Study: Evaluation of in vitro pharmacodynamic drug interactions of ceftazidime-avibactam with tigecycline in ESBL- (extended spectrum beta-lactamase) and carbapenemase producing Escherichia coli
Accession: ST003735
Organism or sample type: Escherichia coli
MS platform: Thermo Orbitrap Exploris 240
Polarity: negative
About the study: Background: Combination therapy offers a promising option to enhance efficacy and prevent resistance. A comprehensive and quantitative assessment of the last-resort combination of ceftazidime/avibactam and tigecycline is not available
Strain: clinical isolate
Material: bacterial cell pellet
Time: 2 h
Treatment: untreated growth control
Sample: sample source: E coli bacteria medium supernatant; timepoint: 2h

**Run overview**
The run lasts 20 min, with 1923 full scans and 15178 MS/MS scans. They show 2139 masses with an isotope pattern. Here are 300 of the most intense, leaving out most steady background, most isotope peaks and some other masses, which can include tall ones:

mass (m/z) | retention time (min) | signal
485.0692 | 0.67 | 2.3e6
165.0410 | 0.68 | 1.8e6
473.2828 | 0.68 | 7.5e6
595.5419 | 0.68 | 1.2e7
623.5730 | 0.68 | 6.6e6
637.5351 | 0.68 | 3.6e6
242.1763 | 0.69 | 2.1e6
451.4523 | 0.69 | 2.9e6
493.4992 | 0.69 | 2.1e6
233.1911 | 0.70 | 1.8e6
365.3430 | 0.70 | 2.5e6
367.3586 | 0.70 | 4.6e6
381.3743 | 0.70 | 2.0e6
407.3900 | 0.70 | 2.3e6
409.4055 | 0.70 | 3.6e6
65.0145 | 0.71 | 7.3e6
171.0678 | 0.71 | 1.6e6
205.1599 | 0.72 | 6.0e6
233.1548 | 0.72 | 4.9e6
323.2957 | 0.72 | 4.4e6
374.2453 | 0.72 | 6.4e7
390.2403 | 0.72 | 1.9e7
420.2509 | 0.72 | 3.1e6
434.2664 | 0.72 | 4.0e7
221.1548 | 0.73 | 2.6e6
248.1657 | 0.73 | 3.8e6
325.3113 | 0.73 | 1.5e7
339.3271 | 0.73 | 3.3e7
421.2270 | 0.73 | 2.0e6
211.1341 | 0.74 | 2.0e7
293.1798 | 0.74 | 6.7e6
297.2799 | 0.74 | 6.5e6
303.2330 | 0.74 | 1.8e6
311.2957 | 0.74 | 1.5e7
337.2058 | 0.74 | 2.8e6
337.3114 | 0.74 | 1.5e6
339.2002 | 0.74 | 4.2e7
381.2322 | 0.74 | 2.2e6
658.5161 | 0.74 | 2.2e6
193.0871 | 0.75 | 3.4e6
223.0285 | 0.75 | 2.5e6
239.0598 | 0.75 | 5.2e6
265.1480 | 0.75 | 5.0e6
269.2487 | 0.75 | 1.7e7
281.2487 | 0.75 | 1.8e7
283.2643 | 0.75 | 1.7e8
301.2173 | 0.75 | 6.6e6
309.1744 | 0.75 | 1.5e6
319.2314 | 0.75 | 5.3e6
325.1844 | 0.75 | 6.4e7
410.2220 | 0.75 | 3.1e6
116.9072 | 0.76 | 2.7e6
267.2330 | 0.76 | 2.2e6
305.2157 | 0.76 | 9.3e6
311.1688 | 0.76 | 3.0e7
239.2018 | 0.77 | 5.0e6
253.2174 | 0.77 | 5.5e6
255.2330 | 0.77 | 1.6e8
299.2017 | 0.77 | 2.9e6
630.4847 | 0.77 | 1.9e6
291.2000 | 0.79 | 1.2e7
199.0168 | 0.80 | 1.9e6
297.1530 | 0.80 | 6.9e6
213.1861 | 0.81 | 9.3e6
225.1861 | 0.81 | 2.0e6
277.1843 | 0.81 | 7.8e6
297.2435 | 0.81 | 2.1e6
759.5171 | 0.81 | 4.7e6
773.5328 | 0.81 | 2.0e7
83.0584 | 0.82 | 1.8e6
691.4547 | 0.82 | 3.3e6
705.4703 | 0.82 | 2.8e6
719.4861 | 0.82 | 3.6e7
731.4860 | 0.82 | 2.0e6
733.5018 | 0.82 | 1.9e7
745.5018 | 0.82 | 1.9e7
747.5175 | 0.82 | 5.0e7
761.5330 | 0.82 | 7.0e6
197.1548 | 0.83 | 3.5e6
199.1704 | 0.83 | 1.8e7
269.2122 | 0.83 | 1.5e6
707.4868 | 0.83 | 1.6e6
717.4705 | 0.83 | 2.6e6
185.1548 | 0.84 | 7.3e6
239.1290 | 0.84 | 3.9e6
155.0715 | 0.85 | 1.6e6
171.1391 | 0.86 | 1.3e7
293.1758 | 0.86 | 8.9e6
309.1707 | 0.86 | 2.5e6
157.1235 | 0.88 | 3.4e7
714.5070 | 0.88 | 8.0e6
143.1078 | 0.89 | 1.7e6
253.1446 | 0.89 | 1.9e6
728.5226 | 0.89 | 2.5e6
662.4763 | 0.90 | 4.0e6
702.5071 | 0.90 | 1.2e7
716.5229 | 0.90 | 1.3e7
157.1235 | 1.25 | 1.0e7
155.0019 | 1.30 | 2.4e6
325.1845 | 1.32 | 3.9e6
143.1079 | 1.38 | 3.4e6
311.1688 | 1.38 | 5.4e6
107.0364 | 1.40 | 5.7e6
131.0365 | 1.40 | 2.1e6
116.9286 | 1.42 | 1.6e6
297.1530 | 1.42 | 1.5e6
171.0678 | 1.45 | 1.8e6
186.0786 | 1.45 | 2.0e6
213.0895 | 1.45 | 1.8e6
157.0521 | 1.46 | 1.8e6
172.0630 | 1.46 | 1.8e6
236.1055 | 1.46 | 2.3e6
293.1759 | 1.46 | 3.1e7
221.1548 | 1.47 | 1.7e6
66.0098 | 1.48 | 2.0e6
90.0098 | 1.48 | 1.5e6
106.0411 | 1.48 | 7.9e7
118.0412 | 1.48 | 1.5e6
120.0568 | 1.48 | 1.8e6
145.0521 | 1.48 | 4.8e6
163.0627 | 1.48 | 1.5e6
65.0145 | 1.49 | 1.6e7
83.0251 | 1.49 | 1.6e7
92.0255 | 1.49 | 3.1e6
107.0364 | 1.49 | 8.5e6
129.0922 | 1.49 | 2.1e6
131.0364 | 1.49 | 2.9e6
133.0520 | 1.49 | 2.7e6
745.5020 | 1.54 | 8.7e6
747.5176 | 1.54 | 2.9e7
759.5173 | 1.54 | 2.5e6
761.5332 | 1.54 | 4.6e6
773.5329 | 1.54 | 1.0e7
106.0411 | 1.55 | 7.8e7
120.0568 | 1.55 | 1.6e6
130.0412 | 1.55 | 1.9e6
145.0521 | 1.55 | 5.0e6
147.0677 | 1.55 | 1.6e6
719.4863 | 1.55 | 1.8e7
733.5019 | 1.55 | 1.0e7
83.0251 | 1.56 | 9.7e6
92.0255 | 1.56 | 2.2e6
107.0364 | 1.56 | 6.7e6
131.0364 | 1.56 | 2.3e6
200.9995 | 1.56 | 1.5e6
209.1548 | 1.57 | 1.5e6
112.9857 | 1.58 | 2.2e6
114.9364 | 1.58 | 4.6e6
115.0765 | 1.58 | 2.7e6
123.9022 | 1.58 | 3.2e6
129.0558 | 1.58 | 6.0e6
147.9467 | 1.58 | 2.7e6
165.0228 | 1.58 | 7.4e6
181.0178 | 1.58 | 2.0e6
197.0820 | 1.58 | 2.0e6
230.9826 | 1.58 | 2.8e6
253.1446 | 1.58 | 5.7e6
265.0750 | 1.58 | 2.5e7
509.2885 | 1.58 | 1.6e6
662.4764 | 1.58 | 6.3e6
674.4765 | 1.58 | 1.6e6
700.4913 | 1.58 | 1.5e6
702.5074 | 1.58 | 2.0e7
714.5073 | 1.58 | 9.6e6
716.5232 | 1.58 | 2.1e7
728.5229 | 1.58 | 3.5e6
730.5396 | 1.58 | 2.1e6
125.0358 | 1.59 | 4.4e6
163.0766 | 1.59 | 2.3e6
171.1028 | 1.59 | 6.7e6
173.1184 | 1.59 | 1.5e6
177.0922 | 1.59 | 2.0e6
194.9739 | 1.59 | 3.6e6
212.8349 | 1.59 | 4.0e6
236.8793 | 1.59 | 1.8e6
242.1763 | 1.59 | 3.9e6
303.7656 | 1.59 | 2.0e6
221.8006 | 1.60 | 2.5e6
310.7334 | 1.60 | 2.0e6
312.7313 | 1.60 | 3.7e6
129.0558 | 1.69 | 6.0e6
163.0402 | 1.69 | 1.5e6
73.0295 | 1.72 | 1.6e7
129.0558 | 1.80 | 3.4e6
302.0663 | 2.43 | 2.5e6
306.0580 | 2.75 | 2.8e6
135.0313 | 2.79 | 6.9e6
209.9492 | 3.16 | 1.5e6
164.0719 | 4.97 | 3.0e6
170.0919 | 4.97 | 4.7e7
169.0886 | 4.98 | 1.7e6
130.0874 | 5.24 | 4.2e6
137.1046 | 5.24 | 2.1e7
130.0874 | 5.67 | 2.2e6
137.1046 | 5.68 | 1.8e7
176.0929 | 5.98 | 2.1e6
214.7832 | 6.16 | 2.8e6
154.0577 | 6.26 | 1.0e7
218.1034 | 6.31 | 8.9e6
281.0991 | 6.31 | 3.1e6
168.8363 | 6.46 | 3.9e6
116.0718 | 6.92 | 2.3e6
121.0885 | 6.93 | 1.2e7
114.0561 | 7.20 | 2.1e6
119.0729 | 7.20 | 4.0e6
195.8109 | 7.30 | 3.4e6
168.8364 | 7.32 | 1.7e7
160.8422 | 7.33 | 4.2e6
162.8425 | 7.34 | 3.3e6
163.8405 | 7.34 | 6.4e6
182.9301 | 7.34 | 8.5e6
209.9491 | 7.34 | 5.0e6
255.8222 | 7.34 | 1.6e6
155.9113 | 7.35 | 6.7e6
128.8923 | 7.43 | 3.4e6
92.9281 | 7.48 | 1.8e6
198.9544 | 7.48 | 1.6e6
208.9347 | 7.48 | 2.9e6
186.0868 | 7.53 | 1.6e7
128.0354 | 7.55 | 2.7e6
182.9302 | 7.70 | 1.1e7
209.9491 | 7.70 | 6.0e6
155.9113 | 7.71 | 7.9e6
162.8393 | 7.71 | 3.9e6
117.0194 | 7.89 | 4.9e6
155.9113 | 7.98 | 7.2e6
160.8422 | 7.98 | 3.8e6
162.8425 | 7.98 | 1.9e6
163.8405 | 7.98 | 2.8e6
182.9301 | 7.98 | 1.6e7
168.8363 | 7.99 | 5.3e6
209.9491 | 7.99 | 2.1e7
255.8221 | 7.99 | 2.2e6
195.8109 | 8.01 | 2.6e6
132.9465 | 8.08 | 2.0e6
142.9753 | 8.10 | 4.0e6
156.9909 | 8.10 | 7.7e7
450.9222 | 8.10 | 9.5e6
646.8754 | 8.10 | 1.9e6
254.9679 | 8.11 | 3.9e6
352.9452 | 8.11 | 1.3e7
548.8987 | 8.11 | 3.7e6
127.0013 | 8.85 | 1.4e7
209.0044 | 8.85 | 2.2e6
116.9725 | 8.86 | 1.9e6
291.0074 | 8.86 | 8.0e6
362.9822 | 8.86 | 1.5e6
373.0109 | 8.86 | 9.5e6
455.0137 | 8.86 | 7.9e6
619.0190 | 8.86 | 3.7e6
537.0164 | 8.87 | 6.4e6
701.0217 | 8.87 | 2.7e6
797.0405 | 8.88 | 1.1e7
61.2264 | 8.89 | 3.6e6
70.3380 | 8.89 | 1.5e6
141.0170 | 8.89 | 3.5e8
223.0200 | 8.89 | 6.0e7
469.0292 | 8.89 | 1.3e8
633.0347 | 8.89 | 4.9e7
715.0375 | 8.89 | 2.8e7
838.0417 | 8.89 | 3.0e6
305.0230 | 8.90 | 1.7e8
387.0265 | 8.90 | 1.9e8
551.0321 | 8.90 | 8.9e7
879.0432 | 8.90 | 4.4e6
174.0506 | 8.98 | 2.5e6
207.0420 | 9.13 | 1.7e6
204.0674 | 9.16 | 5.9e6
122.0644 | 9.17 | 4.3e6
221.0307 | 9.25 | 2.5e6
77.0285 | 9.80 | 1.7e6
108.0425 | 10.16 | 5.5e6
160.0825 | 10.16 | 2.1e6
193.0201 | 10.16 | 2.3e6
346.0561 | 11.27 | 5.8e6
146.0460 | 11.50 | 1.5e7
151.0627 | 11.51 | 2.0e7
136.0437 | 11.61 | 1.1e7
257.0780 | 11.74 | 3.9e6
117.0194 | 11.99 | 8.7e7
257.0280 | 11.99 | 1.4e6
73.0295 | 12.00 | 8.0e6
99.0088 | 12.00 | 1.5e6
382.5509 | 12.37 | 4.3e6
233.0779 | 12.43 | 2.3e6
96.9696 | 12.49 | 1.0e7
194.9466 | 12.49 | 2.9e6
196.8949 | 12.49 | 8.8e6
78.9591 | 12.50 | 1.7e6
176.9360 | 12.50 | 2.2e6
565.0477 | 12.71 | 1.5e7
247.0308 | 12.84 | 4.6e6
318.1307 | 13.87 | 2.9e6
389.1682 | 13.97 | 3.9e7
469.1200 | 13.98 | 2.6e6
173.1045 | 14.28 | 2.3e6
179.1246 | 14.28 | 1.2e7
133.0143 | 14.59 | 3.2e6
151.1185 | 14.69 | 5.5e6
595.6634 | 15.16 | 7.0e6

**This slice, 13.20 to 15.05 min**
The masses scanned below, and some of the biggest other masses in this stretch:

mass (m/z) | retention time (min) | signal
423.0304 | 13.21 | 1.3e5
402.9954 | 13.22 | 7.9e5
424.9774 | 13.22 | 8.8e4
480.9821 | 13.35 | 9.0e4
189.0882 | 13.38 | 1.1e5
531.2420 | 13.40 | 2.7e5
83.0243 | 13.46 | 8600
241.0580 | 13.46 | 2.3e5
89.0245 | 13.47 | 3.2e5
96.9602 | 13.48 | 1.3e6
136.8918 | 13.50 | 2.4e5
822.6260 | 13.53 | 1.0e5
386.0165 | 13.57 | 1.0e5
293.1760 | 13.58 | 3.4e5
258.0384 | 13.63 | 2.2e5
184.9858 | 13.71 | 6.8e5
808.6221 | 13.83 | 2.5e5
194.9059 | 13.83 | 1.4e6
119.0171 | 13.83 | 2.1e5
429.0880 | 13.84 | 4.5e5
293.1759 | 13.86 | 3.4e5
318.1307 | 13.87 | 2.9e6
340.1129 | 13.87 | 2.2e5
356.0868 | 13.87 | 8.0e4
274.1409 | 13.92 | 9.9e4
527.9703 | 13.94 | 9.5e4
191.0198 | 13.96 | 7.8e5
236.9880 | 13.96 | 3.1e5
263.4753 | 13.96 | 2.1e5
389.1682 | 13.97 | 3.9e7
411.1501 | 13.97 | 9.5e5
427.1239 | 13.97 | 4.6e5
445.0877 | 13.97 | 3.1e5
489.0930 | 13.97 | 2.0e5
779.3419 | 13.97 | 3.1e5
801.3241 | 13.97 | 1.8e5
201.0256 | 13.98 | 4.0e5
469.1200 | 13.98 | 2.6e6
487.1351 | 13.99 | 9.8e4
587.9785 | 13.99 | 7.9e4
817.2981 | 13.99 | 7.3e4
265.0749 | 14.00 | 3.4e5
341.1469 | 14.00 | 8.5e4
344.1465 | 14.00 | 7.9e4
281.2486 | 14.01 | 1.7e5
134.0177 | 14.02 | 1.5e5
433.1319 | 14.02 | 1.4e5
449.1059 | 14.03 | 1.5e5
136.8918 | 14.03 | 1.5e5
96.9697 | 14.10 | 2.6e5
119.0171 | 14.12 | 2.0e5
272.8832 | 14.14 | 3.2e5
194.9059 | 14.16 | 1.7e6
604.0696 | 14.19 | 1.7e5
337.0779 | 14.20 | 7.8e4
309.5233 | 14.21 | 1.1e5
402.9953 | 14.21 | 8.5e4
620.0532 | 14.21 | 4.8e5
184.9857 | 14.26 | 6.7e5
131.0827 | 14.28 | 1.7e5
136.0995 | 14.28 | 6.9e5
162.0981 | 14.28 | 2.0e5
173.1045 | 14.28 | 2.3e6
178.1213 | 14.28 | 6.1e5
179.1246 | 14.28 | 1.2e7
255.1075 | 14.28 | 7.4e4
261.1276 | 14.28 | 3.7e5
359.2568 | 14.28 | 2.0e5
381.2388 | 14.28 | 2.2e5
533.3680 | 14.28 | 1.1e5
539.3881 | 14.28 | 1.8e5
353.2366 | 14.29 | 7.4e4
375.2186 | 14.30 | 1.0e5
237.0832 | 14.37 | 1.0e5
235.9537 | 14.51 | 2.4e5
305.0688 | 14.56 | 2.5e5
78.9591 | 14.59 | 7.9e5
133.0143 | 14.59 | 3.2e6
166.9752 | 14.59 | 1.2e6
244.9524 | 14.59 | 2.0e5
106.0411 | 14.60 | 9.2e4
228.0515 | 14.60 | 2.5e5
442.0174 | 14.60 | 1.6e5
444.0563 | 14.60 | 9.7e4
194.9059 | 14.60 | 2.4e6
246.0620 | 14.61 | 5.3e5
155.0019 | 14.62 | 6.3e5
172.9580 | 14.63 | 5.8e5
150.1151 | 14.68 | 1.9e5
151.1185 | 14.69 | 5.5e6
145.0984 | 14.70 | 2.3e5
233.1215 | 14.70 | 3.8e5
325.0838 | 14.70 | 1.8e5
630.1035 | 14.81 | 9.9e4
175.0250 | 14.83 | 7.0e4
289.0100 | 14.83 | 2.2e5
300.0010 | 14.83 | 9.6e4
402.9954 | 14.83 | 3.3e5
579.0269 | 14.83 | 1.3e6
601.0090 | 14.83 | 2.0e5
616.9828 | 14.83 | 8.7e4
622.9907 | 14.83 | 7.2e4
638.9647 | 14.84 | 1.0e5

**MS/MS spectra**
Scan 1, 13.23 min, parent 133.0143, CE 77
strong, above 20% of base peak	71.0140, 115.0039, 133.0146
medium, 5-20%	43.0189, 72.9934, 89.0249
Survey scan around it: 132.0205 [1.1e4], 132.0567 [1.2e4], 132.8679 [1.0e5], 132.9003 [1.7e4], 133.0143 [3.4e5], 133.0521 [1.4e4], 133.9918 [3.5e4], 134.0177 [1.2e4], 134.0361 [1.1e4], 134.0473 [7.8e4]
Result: Neutral formula C4H6O5 ([M-H]-); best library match Malic acid, SMILES OC(CC(=O)O)C(=O)O.
Assigned peaks:
- 43.0189 C2H3O- (C2H2O4 lost)
- 71.0140 C3H3O2- (CH2O3 lost)
- 72.9934 C2HO3- (C2H4O2 lost)
- 89.0249 C3H5O3- (CO2 lost)
- 115.0039 C4H3O4- (H2O lost)
- 133.0146 precursor

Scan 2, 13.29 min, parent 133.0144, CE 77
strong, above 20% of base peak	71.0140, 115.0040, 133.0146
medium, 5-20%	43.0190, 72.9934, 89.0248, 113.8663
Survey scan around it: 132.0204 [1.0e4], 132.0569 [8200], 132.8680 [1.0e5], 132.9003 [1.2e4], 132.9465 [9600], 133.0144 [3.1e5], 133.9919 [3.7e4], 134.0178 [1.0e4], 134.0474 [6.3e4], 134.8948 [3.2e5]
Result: Putatively Malic acid (C4H6O5, [M-H]-): O=C(O)C(O)CC(=O)O.
Assigned peaks:
- 43.0190 C2H3O- (C2H2O4 lost)
- 71.0140 C3H3O2- (CH2O3 lost)
- 72.9934 C2HO3- (C2H4O2 lost)
- 89.0248 C3H5O3- (CO2 lost)
- 115.0040 C4H3O4- (H2O lost)
- 133.0146 precursor

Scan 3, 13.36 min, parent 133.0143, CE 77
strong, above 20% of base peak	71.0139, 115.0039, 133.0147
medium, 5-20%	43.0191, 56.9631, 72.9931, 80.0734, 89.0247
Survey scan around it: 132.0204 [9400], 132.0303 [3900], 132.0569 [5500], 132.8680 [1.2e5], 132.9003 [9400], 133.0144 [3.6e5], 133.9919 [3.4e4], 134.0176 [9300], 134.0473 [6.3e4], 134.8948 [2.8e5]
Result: Malic acid, C4H6O5, [M-H]-, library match (level 2). SMILES OC(=O)C(O)CC(=O)O.
Assigned peaks:
- 43.0191 C2H3O- (C2H2O4 lost)
- 71.0139 C3H3O2- (CH2O3 lost)
- 72.9931 C2HO3- (C2H4O2 lost)
- 89.0247 C3H5O3- (CO2 lost)
- 115.0039 C4H3O4- (H2O lost)
- 133.0147 precursor

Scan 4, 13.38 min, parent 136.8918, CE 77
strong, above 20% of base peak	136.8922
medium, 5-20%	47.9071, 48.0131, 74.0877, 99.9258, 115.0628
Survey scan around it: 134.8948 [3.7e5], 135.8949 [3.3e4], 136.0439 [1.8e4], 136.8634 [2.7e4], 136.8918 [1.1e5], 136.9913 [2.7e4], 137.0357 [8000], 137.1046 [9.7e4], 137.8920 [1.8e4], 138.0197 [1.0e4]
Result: Likely inorganic or metal-containing ion. This scan alone may not settle the call. The spectrum may be mixed.

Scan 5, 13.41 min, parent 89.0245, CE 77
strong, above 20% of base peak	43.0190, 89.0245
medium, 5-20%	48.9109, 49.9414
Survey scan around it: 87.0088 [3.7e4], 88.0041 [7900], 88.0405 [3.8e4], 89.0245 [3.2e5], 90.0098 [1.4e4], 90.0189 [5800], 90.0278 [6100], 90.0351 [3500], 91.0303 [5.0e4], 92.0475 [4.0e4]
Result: Composition C3H5O3-; not identified further.
Assigned peaks:
- 43.0190 C2H3O- (CH2O2 lost)
- 89.0245 precursor

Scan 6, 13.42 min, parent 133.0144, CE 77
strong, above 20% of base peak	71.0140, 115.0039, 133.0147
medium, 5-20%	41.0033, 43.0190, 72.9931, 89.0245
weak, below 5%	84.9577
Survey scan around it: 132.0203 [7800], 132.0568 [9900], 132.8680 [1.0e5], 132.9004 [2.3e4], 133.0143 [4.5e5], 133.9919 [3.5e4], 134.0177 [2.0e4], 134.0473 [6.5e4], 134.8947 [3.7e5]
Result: [M-H]- of Malic acid (C4H6O5); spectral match. O=C(O)CC(O)C(=O)O.
Assigned peaks:
- 41.0033 C2HO- (C2H4O4 lost)
- 43.0190 C2H3O- (C2H2O4 lost)
- 71.0140 C3H3O2- (CH2O3 lost)
- 72.9931 C2HO3- (C2H4O2 lost)
- 89.0245 C3H5O3- (CO2 lost)
- 115.0039 C4H3O4- (H2O lost)
- 133.0147 precursor

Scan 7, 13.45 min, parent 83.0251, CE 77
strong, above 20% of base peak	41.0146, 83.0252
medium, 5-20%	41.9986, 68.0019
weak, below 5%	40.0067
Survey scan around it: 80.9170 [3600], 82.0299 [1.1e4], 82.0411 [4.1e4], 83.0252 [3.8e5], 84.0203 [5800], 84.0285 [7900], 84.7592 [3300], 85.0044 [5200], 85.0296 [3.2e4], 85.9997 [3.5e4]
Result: C3H3N2O-; most likely C3H4N2O as [M-H]-. No structure assigned.
Assigned peaks:
- 41.9986 CNO- (C2H3N lost)
- 68.0019 C2N2O-•
- 83.0252 precursor
Candidates for C3H4N2O [M-H]-, with the chance of each:
- N-cyanoacetamide, CC(=O)NC#N: 0.43
- none of these: 0.57

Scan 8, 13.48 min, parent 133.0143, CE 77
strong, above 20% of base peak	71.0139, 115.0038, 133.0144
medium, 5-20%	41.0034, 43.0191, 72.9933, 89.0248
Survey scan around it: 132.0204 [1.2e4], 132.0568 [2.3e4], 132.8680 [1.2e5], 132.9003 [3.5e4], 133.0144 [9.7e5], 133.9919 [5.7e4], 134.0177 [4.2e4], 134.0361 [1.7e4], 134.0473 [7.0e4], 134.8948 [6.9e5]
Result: [M-H]- of Malic acid (C4H6O5); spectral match. O=C(O)CC(O)C(=O)O.
Assigned peaks:
- 41.0034 C2HO- (C2H4O4 lost)
- 43.0191 C2H3O- (C2H2O4 lost)
- 71.0139 C3H3O2- (CH2O3 lost)
- 72.9933 C2HO3- (C2H4O2 lost)
- 89.0248 C3H5O3- (CO2 lost)
- 115.0038 C4H3O4- (H2O lost)
- 133.0144 precursor

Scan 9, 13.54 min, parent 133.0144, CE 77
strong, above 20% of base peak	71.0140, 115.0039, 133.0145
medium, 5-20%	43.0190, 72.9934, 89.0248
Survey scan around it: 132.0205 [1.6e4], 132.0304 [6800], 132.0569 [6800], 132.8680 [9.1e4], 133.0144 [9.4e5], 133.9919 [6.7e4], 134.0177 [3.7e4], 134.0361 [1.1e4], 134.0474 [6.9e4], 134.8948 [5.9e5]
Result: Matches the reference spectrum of Malic acid. Formula C4H6O5, ion [M-H]-, structure O=C(O)CC(O)C(=O)O. Regioisomers cannot be ruled out by MS2.
Assigned peaks:
- 43.0190 C2H3O- (C2H2O4 lost)
- 71.0140 C3H3O2- (CH2O3 lost)
- 72.9934 C2HO3- (C2H4O2 lost)
- 89.0248 C3H5O3- (CO2 lost)
- 115.0039 C4H3O4- (H2O lost)
- 133.0145 precursor

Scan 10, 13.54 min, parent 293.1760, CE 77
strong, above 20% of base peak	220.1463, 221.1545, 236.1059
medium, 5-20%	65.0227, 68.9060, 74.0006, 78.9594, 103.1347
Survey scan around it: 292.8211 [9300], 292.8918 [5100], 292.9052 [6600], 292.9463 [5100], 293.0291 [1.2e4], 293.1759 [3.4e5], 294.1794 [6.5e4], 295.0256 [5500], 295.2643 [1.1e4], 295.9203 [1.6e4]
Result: Formula only (level 4): ion C17H25O4-; adduct uncertain.
Assigned peaks:
- 220.1463 C14H20O2-•
- 221.1545 C14H21O2- (C3H4O2 lost)
- 236.1059 C13H16O4-•

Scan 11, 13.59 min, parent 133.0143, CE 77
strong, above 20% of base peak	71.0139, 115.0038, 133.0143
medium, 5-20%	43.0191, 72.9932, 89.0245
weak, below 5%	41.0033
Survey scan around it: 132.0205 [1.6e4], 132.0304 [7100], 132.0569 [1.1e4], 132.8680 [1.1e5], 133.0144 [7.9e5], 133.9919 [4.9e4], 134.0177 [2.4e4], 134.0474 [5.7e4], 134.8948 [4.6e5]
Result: Level 2: Malic acid | C4H6O5 | [M-H]- | O=C(O)CC(O)C(=O)O.
Assigned peaks:
- 41.0033 C2HO- (C2H4O4 lost)
- 43.0191 C2H3O- (C2H2O4 lost)
- 71.0139 C3H3O2- (CH2O3 lost)
- 72.9932 C2HO3- (C2H4O2 lost)
- 89.0245 C3H5O3- (CO2 lost)
- 115.0038 C4H3O4- (H2O lost)
- 133.0143 precursor

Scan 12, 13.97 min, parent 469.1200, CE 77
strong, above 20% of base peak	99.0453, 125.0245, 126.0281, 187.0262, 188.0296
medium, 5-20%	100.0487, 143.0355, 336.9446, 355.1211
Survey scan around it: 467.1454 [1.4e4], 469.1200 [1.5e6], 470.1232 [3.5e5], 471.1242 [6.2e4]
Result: Ion formula probably C17H25O15-. This scan alone may not settle the call.
Assigned peaks:
- 99.0453 C5H7O2-
- 125.0245 C6H5O3-
- 143.0355 C6H7O4-

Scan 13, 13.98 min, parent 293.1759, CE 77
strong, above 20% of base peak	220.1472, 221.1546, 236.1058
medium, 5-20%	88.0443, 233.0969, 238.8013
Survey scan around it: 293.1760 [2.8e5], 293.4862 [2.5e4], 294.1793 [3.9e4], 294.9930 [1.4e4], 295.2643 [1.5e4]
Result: Tentative formulas, best first: C17H25O4-, score 0.90. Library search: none.

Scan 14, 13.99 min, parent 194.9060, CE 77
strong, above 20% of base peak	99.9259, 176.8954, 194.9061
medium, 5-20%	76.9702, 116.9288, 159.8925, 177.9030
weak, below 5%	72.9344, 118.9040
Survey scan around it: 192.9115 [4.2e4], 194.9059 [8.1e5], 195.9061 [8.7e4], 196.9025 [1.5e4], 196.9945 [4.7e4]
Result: Likely inorganic or metal-containing ion.

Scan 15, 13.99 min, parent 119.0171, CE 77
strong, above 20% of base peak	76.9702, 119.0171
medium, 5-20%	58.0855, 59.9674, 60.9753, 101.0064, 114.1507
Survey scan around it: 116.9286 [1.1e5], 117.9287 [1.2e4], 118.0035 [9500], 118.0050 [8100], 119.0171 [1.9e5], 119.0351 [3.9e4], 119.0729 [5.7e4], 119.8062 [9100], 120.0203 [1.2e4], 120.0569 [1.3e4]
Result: Ion formula probably C4H7O2S-.
Assigned peaks:
- 60.9753 CHOS- (C3H6O lost)
- 76.9702 CHO2S- (C3H6 lost)
- 101.0064 C4H5OS- (H2O lost)
- 119.0171 precursor

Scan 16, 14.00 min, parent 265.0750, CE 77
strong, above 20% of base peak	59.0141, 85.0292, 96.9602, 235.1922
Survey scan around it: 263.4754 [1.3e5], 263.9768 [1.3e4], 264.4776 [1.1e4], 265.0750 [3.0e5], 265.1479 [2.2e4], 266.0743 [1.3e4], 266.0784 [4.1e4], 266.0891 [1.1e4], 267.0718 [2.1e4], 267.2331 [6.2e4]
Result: Ion formula probably C10H17O6S-. This scan alone may not settle the call.
Assigned peaks:
- 59.0141 C2H3O2-
- 85.0292 C4H5O2-
- 96.9602 HO4S-

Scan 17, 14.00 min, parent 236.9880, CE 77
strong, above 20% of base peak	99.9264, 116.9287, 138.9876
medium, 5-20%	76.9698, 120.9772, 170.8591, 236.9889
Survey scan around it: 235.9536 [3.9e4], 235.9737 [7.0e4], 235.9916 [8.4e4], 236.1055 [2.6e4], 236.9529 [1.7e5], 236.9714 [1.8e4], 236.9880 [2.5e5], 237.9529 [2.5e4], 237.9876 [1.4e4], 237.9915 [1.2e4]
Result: Likely inorganic or metal-containing ion.

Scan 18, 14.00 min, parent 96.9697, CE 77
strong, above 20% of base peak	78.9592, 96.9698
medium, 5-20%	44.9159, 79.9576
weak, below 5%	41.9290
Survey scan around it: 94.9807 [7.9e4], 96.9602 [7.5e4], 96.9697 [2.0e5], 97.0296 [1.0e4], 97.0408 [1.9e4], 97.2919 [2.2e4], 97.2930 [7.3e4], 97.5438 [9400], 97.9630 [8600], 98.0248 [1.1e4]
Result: Ion formula probably CH2ClO3-. This scan alone may not settle the call. The spectrum may be mixed.
Assigned peaks:
- 78.9592 CClO2- (H2O lost)
- 96.9698 precursor
Candidates for CH3ClO3 [M-H]-, with the chance of each:
- chloromethanetriol, OC(O)(O)Cl: 0.21
- none of these: 0.79

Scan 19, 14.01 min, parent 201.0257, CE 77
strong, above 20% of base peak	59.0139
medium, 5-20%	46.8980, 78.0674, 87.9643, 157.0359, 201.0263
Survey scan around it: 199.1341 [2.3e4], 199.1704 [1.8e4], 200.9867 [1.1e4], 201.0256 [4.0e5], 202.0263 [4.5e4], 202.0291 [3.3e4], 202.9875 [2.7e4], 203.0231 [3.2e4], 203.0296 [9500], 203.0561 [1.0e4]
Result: Tentative formulas, best first: C5H13O4S2-, score 0.14. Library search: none.

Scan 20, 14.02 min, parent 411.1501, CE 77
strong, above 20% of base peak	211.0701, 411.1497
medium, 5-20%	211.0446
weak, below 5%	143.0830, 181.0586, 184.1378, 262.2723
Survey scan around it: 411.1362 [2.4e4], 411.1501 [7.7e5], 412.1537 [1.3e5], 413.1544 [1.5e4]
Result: Likely alanyl-gamma-glutamyl-meso-diaminopimelic acid, CC(N)C(=O)NC(CCC(=O)NC(CCCC(N)C(=O)O)C(=O)O)C(=O)O or a close isomer (C15H26N4O8, [M+Na-2H]-). This ion alone may not settle the call.
Assigned peaks:
- 211.0446 C5H8N4NaO4-
- 211.0701 C7H12N2NaO4-
- 411.1497 precursor

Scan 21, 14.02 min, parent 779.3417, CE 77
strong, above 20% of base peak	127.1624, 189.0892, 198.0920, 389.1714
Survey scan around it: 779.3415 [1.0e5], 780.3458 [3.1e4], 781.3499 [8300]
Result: Appears at about the same time as scan 20, and together they fit one molecule, C15H26N4O8, as [M+Na-2H]- there and [2M-H]- here. That would make the ion C30H51N8O16-.
Assigned peaks:
- 198.0920 C13H12NO-
- 389.1714 C20H25N2O6-

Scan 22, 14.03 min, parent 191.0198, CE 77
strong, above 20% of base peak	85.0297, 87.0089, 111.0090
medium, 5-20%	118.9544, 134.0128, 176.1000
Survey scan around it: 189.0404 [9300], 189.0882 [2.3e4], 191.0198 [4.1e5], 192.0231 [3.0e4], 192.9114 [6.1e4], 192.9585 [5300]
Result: Likely Citric acid, O=C(O)CC(O)(CC(=O)O)C(=O)O or a close isomer (C6H8O7, [M-H]-). Likely class: Carboxylic acids and derivatives.
Assigned peaks:
- 85.0297 C4H5O2-
- 87.0089 C3H3O3-
- 111.0090 C5H3O3- (CH4O4 lost)
Candidates for C6H8O7 [M-H]-, with the chance of each:
- Citric acid, O=C(O)CC(O)(CC(=O)O)C(=O)O: 0.46
- none of these: 0.54

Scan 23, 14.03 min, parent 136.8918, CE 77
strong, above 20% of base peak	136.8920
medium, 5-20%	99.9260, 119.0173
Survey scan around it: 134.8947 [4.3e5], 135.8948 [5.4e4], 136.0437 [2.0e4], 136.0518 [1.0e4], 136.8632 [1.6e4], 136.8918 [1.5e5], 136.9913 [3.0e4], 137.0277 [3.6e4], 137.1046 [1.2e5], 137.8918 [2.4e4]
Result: Likely inorganic or metal-containing ion. This scan alone may not settle the call. The spectrum may be mixed.

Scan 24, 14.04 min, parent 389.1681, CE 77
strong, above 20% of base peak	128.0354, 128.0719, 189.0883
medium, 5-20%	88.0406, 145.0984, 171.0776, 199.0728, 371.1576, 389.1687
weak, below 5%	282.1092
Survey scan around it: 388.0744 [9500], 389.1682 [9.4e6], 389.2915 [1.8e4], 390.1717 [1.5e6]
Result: Elutes with scan 20, and together they fit one molecule, C15H26N4O8, as [M+Na-2H]- there and [M-H]- here. Likely alanyl-gamma-glutamyl-meso-diaminopimelic acid, CC(N)C(=O)NC(CCC(=O)NC(CCCC(N)C(=O)O)C(=O)O)C(=O)O or a close isomer (C15H26N4O8, [M-H]-).
Assigned peaks:
- 88.0406 C3H6NO2-
- 128.0354 C5H6NO3-
- 128.0719 C6H10NO2-
- 145.0984 C6H13N2O2-
- 171.0776 C7H11N2O3-
- 189.0883 C7H13N2O4-
- 199.0728 C8H11N2O4-
- 282.1092 C12H16N3O5-
- 371.1576 C15H23N4O7- (H2O lost)
- 389.1687 precursor

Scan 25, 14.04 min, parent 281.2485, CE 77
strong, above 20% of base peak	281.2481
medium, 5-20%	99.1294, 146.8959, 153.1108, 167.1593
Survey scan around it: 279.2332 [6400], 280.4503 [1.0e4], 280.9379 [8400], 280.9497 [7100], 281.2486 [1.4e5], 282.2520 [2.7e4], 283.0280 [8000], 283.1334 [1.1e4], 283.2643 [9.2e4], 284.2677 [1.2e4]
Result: Composition C18H33O2-; not identified further.

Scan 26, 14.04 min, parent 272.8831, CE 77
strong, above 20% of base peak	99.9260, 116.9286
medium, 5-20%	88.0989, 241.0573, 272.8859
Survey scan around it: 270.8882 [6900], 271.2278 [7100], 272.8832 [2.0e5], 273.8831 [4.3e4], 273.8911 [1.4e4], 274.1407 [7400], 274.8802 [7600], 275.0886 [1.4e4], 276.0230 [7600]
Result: Likely inorganic or metal-containing ion.

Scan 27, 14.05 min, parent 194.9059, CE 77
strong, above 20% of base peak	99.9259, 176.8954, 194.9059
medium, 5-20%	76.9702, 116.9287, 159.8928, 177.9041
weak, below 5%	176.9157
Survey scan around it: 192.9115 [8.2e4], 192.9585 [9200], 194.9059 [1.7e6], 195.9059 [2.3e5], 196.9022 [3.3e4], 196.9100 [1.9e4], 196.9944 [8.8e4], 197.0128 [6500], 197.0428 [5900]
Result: Likely inorganic or metal-containing ion.

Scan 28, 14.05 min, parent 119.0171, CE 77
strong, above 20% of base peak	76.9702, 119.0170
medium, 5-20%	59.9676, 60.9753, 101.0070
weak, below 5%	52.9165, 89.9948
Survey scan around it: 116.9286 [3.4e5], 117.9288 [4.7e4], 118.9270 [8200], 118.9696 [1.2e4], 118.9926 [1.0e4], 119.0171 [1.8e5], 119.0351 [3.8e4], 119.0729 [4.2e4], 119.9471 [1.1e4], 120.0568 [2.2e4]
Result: Ion formula probably C4H7O2S-.
Assigned peaks:
- 60.9753 CHOS- (C3H6O lost)
- 76.9702 CHO2S- (C3H6 lost)
- 101.0070 C4H5OS- (H2O lost)
- 119.0170 precursor

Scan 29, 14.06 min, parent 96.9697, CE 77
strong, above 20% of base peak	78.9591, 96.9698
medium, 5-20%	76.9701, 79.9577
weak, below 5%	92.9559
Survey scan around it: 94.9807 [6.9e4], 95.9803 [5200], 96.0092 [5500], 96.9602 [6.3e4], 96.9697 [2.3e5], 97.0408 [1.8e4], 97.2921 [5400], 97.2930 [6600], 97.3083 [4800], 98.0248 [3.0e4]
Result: Ion formula probably CH2ClO3-. This scan alone may not settle the call.
Assigned peaks:
- 78.9591 CClO2- (H2O lost)
- 96.9698 precursor
Candidates for CH3ClO3 [M-H]-, with the chance of each:
- chloromethanetriol, OC(O)(O)Cl: 0.21
- none of these: 0.79

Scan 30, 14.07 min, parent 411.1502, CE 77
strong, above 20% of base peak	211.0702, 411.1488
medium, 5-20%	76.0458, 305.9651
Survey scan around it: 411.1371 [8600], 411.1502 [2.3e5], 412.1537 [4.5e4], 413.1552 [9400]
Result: Likely alanyl-gamma-glutamyl-meso-diaminopimelic acid, CC(N)C(=O)NC(CCC(=O)NC(CCCC(N)C(=O)O)C(=O)O)C(=O)O or a close isomer (C15H26N4O8, [M+Na-2H]-). This ion alone may not settle the call.
Assigned peaks:
- 211.0702 C7H12N2NaO4-
- 411.1488 precursor

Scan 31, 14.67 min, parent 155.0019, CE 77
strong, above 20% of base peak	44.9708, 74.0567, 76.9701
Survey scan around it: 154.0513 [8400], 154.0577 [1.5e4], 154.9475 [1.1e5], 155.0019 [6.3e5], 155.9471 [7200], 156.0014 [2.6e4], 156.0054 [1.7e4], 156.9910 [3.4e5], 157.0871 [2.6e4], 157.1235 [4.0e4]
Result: Ion formula probably C3H7O5S-.

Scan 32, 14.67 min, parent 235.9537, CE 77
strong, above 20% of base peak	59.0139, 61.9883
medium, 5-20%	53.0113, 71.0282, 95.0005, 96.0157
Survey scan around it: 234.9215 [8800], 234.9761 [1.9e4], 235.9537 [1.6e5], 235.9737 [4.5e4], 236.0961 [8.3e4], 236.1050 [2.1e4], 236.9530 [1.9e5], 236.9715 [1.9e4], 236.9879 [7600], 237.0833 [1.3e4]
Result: Likely inorganic or metal-containing ion. This scan alone may not settle the call.

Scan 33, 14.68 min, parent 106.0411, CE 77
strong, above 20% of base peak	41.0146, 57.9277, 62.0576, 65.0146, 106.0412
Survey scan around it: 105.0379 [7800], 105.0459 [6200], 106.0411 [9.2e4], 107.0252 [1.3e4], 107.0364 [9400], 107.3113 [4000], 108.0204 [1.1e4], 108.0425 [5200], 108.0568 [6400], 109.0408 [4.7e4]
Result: C5H4N3-; most likely C5H5N3 as [M-H]-. No structure assigned.
Assigned peaks:
- 65.0146 C3HN2- (C2H3N lost)
- 106.0412 precursor

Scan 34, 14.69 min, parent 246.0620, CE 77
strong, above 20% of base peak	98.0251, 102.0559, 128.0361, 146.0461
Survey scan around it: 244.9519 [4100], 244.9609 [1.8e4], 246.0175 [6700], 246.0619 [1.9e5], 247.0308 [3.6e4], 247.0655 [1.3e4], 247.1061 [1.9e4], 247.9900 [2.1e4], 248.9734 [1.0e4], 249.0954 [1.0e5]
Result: [M-H]- of C9H13NO7, probably N(2)-Succinylglutamate, O=C(O)CCC(=O)NC(CCC(=O)O)C(=O)O.
Assigned peaks:
- 98.0251 C4H4NO2-
- 102.0559 C4H8NO2-
- 128.0361 C5H6NO3-
- 146.0461 C5H8NO4- from *NC(CCC(=O)O)C(=O)O
Candidates for C9H13NO7 [M-H]-, with the chance of each:
- N(2)-Succinylglutamate, O=C(O)CCC(=O)NC(CCC(=O)O)C(=O)O: 0.71
- none of these: 0.29

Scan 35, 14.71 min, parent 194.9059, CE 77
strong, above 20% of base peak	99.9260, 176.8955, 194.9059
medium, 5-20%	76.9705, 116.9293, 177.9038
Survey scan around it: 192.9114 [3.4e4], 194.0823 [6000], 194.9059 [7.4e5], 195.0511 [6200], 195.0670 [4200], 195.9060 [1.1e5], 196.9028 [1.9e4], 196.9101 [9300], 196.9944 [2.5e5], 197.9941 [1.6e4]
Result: Likely inorganic or metal-containing ion.

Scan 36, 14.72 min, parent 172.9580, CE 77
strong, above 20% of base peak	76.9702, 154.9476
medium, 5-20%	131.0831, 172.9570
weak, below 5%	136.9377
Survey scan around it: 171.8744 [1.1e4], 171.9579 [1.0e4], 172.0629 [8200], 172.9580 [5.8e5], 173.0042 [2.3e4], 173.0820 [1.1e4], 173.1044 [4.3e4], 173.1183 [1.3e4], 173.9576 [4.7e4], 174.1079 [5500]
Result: Ion formula probably C2H5O5S2-. This scan alone may not settle the call.
Assigned peaks:
- 76.9702 CHO2S- (CH4O3S lost)
- 154.9476 C2H3O4S2- (H2O lost)
- 172.9570 precursor

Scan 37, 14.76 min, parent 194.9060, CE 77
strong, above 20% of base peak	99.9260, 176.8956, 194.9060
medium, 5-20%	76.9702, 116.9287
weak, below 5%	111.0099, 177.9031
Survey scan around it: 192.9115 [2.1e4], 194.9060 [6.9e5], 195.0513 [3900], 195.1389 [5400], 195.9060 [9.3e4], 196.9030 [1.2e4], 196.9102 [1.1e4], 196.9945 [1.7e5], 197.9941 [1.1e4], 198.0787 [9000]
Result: Likely inorganic or metal-containing ion.

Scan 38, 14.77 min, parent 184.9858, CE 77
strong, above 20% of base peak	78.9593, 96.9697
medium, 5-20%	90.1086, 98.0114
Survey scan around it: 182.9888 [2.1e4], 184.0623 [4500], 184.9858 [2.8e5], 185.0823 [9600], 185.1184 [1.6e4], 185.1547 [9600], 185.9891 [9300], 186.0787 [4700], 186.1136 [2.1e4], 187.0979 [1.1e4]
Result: [M-H]- of C3H7O7P; a weak lead is 3-phosphoglyceric acid, O=C(O)C(O)COP(=O)(O)O or something close to it.
Assigned peaks:
- 78.9593 O3P-
- 96.9697 H2O4P- (C3H4O3 lost)
Candidates for C3H7O7P [M-H]-, with the chance of each:
- 3-phosphoglyceric acid, O=C(O)C(O)COP(=O)(O)O: 0.48
- 2-phosphoglyceric acid, O=C(O)C(CO)OP(=O)(O)O: 0.15
- none of these: 0.37

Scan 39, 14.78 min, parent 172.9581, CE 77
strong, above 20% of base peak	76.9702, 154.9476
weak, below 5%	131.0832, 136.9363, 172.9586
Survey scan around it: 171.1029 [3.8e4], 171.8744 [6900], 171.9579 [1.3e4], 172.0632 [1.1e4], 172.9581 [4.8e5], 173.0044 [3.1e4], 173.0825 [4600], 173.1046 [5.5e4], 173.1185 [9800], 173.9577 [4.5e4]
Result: Ion formula probably C2H5O5S2-. This scan alone may not settle the call.
Assigned peaks:
- 76.9702 CHO2S- (CH4O3S lost)
- 154.9476 C2H3O4S2- (H2O lost)
- 172.9586 precursor

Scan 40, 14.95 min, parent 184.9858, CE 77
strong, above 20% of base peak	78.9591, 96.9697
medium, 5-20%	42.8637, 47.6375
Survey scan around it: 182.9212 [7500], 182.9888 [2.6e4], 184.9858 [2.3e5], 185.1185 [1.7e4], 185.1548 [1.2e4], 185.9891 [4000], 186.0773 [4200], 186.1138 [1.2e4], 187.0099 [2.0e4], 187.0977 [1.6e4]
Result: Tentatively 3-phosphoglyceric acid, O=C(O)C(O)COP(=O)(O)O (C3H7O7P, [M-H]-).
Assigned peaks:
- 78.9591 O3P-
- 96.9697 H2O4P- (C3H4O3 lost)
Candidates for C3H7O7P [M-H]-, with the chance of each:
- 3-phosphoglyceric acid, O=C(O)C(O)COP(=O)(O)O: 0.59
- 2-phosphoglyceric acid, O=C(O)C(CO)OP(=O)(O)O: 0.22
- phosphono 2,3-dihydroxypropanoate, O=C(OP(=O)(O)O)C(O)CO: 0.03
- none of these: 0.16

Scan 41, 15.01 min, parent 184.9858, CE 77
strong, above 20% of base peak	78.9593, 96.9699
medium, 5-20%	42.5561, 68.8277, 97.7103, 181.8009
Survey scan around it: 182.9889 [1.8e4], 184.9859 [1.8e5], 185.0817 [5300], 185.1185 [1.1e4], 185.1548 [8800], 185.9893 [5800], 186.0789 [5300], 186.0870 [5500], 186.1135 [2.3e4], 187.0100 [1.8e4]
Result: C3H6O7P-; most likely C3H7O7P as [M-H]-. No structure assigned.
Assigned peaks:
- 78.9593 O3P-
- 96.9699 H2O4P- (C3H4O3 lost)
Candidates for C3H7O7P [M-H]-, with the chance of each:
- 3-phosphoglyceric acid, O=C(O)C(O)COP(=O)(O)O: 0.48
- 2-phosphoglyceric acid, O=C(O)C(CO)OP(=O)(O)O: 0.22
- (3-hydroperoxy-2-oxopropyl) dihydrogen phosphate, O=C(COO)COP(=O)(O)O: 0.06
- none of these: 0.24

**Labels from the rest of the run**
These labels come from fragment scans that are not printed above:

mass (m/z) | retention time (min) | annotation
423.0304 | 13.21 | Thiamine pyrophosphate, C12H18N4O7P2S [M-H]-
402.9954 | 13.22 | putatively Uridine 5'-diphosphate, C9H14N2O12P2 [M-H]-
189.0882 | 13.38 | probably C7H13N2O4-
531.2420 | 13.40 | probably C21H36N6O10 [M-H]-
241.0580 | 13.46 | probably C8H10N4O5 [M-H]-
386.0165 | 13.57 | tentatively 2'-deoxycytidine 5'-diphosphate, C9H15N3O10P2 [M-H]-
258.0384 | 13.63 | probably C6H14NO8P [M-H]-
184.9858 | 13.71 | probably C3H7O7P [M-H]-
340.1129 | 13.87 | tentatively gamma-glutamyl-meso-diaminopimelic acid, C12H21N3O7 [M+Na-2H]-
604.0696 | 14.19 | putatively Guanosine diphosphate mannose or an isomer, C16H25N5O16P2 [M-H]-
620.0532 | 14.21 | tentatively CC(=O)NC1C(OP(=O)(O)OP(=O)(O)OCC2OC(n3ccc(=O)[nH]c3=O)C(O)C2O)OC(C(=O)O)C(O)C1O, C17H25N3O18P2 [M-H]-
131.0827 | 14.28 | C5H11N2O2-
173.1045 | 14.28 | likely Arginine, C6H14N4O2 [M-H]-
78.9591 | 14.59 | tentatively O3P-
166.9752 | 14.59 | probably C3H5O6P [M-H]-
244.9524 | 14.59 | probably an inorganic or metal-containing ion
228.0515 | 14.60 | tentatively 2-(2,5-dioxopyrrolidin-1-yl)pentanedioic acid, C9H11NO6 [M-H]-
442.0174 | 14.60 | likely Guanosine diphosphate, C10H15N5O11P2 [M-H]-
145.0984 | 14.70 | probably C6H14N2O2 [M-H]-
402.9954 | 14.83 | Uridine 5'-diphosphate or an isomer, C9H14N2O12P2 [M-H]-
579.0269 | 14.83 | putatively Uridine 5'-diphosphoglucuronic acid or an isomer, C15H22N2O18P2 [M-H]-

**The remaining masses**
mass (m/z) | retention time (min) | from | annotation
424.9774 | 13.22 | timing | probably [M+Na-2H]- of the molecule that gives 402.9954 (putatively Uridine 5'-diphosphate)
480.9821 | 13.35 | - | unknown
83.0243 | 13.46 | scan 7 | probably C3H4N2O [M-H]-
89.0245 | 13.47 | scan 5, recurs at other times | C3H5O3- (perhaps background, or a peak's tail)
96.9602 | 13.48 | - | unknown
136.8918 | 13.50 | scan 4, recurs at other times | probably an inorganic or metal-containing ion (perhaps background, or a peak's tail)
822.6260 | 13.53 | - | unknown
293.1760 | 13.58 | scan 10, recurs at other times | C17H25O4- (perhaps background, or a peak's tail)
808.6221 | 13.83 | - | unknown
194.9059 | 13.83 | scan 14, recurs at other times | probably an inorganic or metal-containing ion (perhaps background, or a peak's tail)
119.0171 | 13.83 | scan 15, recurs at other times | tentatively C4H7O2S- (perhaps background, or a peak's tail)
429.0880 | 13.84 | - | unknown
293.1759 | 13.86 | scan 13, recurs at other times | unknown (perhaps background, or a peak's tail)
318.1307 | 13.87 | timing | probably [M-H]- of the molecule that gives 340.1129 (tentatively gamma-glutamyl-meso-diaminopimelic acid)
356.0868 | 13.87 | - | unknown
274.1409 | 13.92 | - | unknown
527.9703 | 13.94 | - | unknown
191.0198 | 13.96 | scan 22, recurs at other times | likely Citric acid or an isomer, C6H8O7 [M-H]- (perhaps background, or a peak's tail)
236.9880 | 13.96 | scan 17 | probably an inorganic or metal-containing ion
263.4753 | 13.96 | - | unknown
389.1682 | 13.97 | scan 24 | likely alanyl-gamma-glutamyl-meso-diaminopimelic acid or an isomer, C15H26N4O8 [M-H]-
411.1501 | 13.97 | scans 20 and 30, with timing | probably [M+Na-2H]- of the molecule that gives 389.1682 (C15H26N4O8)
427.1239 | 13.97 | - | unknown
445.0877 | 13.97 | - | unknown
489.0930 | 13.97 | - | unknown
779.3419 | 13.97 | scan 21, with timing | probably [2M-H]- of the molecule that gives 389.1682 (C15H26N4O8)
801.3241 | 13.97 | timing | probably [2M+Na-2H]- of the molecule that gives 389.1682 (C15H26N4O8)
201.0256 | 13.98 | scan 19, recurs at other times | unknown (perhaps background, or a peak's tail)
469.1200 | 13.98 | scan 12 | tentatively C17H25O15-
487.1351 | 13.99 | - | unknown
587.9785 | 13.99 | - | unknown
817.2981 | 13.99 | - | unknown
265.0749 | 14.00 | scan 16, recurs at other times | tentatively C10H17O6S- (perhaps background, or a peak's tail)
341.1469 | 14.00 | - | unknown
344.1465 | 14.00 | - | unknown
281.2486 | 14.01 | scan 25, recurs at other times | probably C18H33O2- (perhaps background, or a peak's tail)
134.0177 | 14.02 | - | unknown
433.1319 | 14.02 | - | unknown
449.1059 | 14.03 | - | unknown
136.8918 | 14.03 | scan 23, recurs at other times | probably an inorganic or metal-containing ion (perhaps background, or a peak's tail)
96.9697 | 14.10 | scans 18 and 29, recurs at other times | tentatively CH2ClO3- (the spectrum may be mixed) (perhaps background, or a peak's tail)
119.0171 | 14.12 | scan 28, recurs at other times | tentatively C4H7O2S- (perhaps background, or a peak's tail)
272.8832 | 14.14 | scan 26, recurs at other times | probably an inorganic or metal-containing ion (perhaps background, or a peak's tail)
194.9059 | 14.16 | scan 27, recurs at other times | probably an inorganic or metal-containing ion (perhaps background, or a peak's tail)
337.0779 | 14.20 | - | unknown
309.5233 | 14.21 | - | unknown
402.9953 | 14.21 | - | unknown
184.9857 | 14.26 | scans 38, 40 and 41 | tentatively 3-phosphoglyceric acid or an isomer, C3H7O7P [M-H]-
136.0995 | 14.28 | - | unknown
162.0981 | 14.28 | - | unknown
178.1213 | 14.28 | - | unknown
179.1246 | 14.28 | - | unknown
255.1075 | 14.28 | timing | probably [M-H+CH3COONa]- of the molecule that gives 173.1045 (likely Arginine)
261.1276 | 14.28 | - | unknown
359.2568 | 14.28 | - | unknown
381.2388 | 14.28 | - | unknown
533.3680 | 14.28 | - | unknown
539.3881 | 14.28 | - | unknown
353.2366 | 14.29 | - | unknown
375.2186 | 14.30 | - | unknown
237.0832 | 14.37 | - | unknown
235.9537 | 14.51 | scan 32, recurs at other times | probably an inorganic or metal-containing ion (perhaps background, or a peak's tail)
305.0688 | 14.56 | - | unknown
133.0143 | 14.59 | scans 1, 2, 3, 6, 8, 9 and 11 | putatively Malic acid, C4H6O5 [M-H]-
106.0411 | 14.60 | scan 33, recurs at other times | probably C5H5N3 [M-H]- (perhaps background, or a peak's tail)
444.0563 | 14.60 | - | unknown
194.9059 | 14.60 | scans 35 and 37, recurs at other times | probably an inorganic or metal-containing ion (perhaps background, or a peak's tail)
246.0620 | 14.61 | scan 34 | likely N(2)-Succinylglutamate, C9H13NO7 [M-H]-
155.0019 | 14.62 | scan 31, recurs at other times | tentatively C3H7O5S- (perhaps background, or a peak's tail)
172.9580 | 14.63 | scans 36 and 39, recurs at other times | tentatively C2H5O5S2- (perhaps background, or a peak's tail)
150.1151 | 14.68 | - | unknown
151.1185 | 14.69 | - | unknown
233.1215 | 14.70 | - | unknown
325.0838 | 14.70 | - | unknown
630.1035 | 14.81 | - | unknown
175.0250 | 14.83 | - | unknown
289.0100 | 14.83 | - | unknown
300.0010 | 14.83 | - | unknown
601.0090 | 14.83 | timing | probably [M+Na-2H]- of the molecule that gives 579.0269 (putatively Uridine 5'-diphosphoglucuronic acid or an isomer)
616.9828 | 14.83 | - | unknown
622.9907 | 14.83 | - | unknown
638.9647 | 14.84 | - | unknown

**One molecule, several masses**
- At 13.22 min, 2 masses probably come from one molecule, putatively Uridine 5'-diphosphate (C9H14N2O12P2): 402.9954 [M-H]- and 424.9774 [M+Na-2H]-.
- At 13.87 min, 2 masses probably come from one molecule, tentatively gamma-glutamyl-meso-diaminopimelic acid (C12H21N3O7): 340.1129 [M+Na-2H]- and 318.1307 [M-H]-.
- At 13.97 min, 4 masses probably come from one molecule, likely alanyl-gamma-glutamyl-meso-diaminopimelic acid or an isomer (C15H26N4O8): 389.1682 [M-H]-, 411.1501 [M+Na-2H]-, 779.3419 [2M-H]- and 801.3241 [2M+Na-2H]-.
- At 14.28 min, 2 masses probably come from one molecule, likely Arginine (C6H14N4O2): 173.1045 [M-H]- and 255.1075 [M-H+CH3COONa]-.
- At 14.83 min, 2 masses probably come from one molecule, putatively Uridine 5'-diphosphoglucuronic acid or an isomer (C15H22N2O18P2): 579.0269 [M-H]- and 601.0090 [M+Na-2H]-.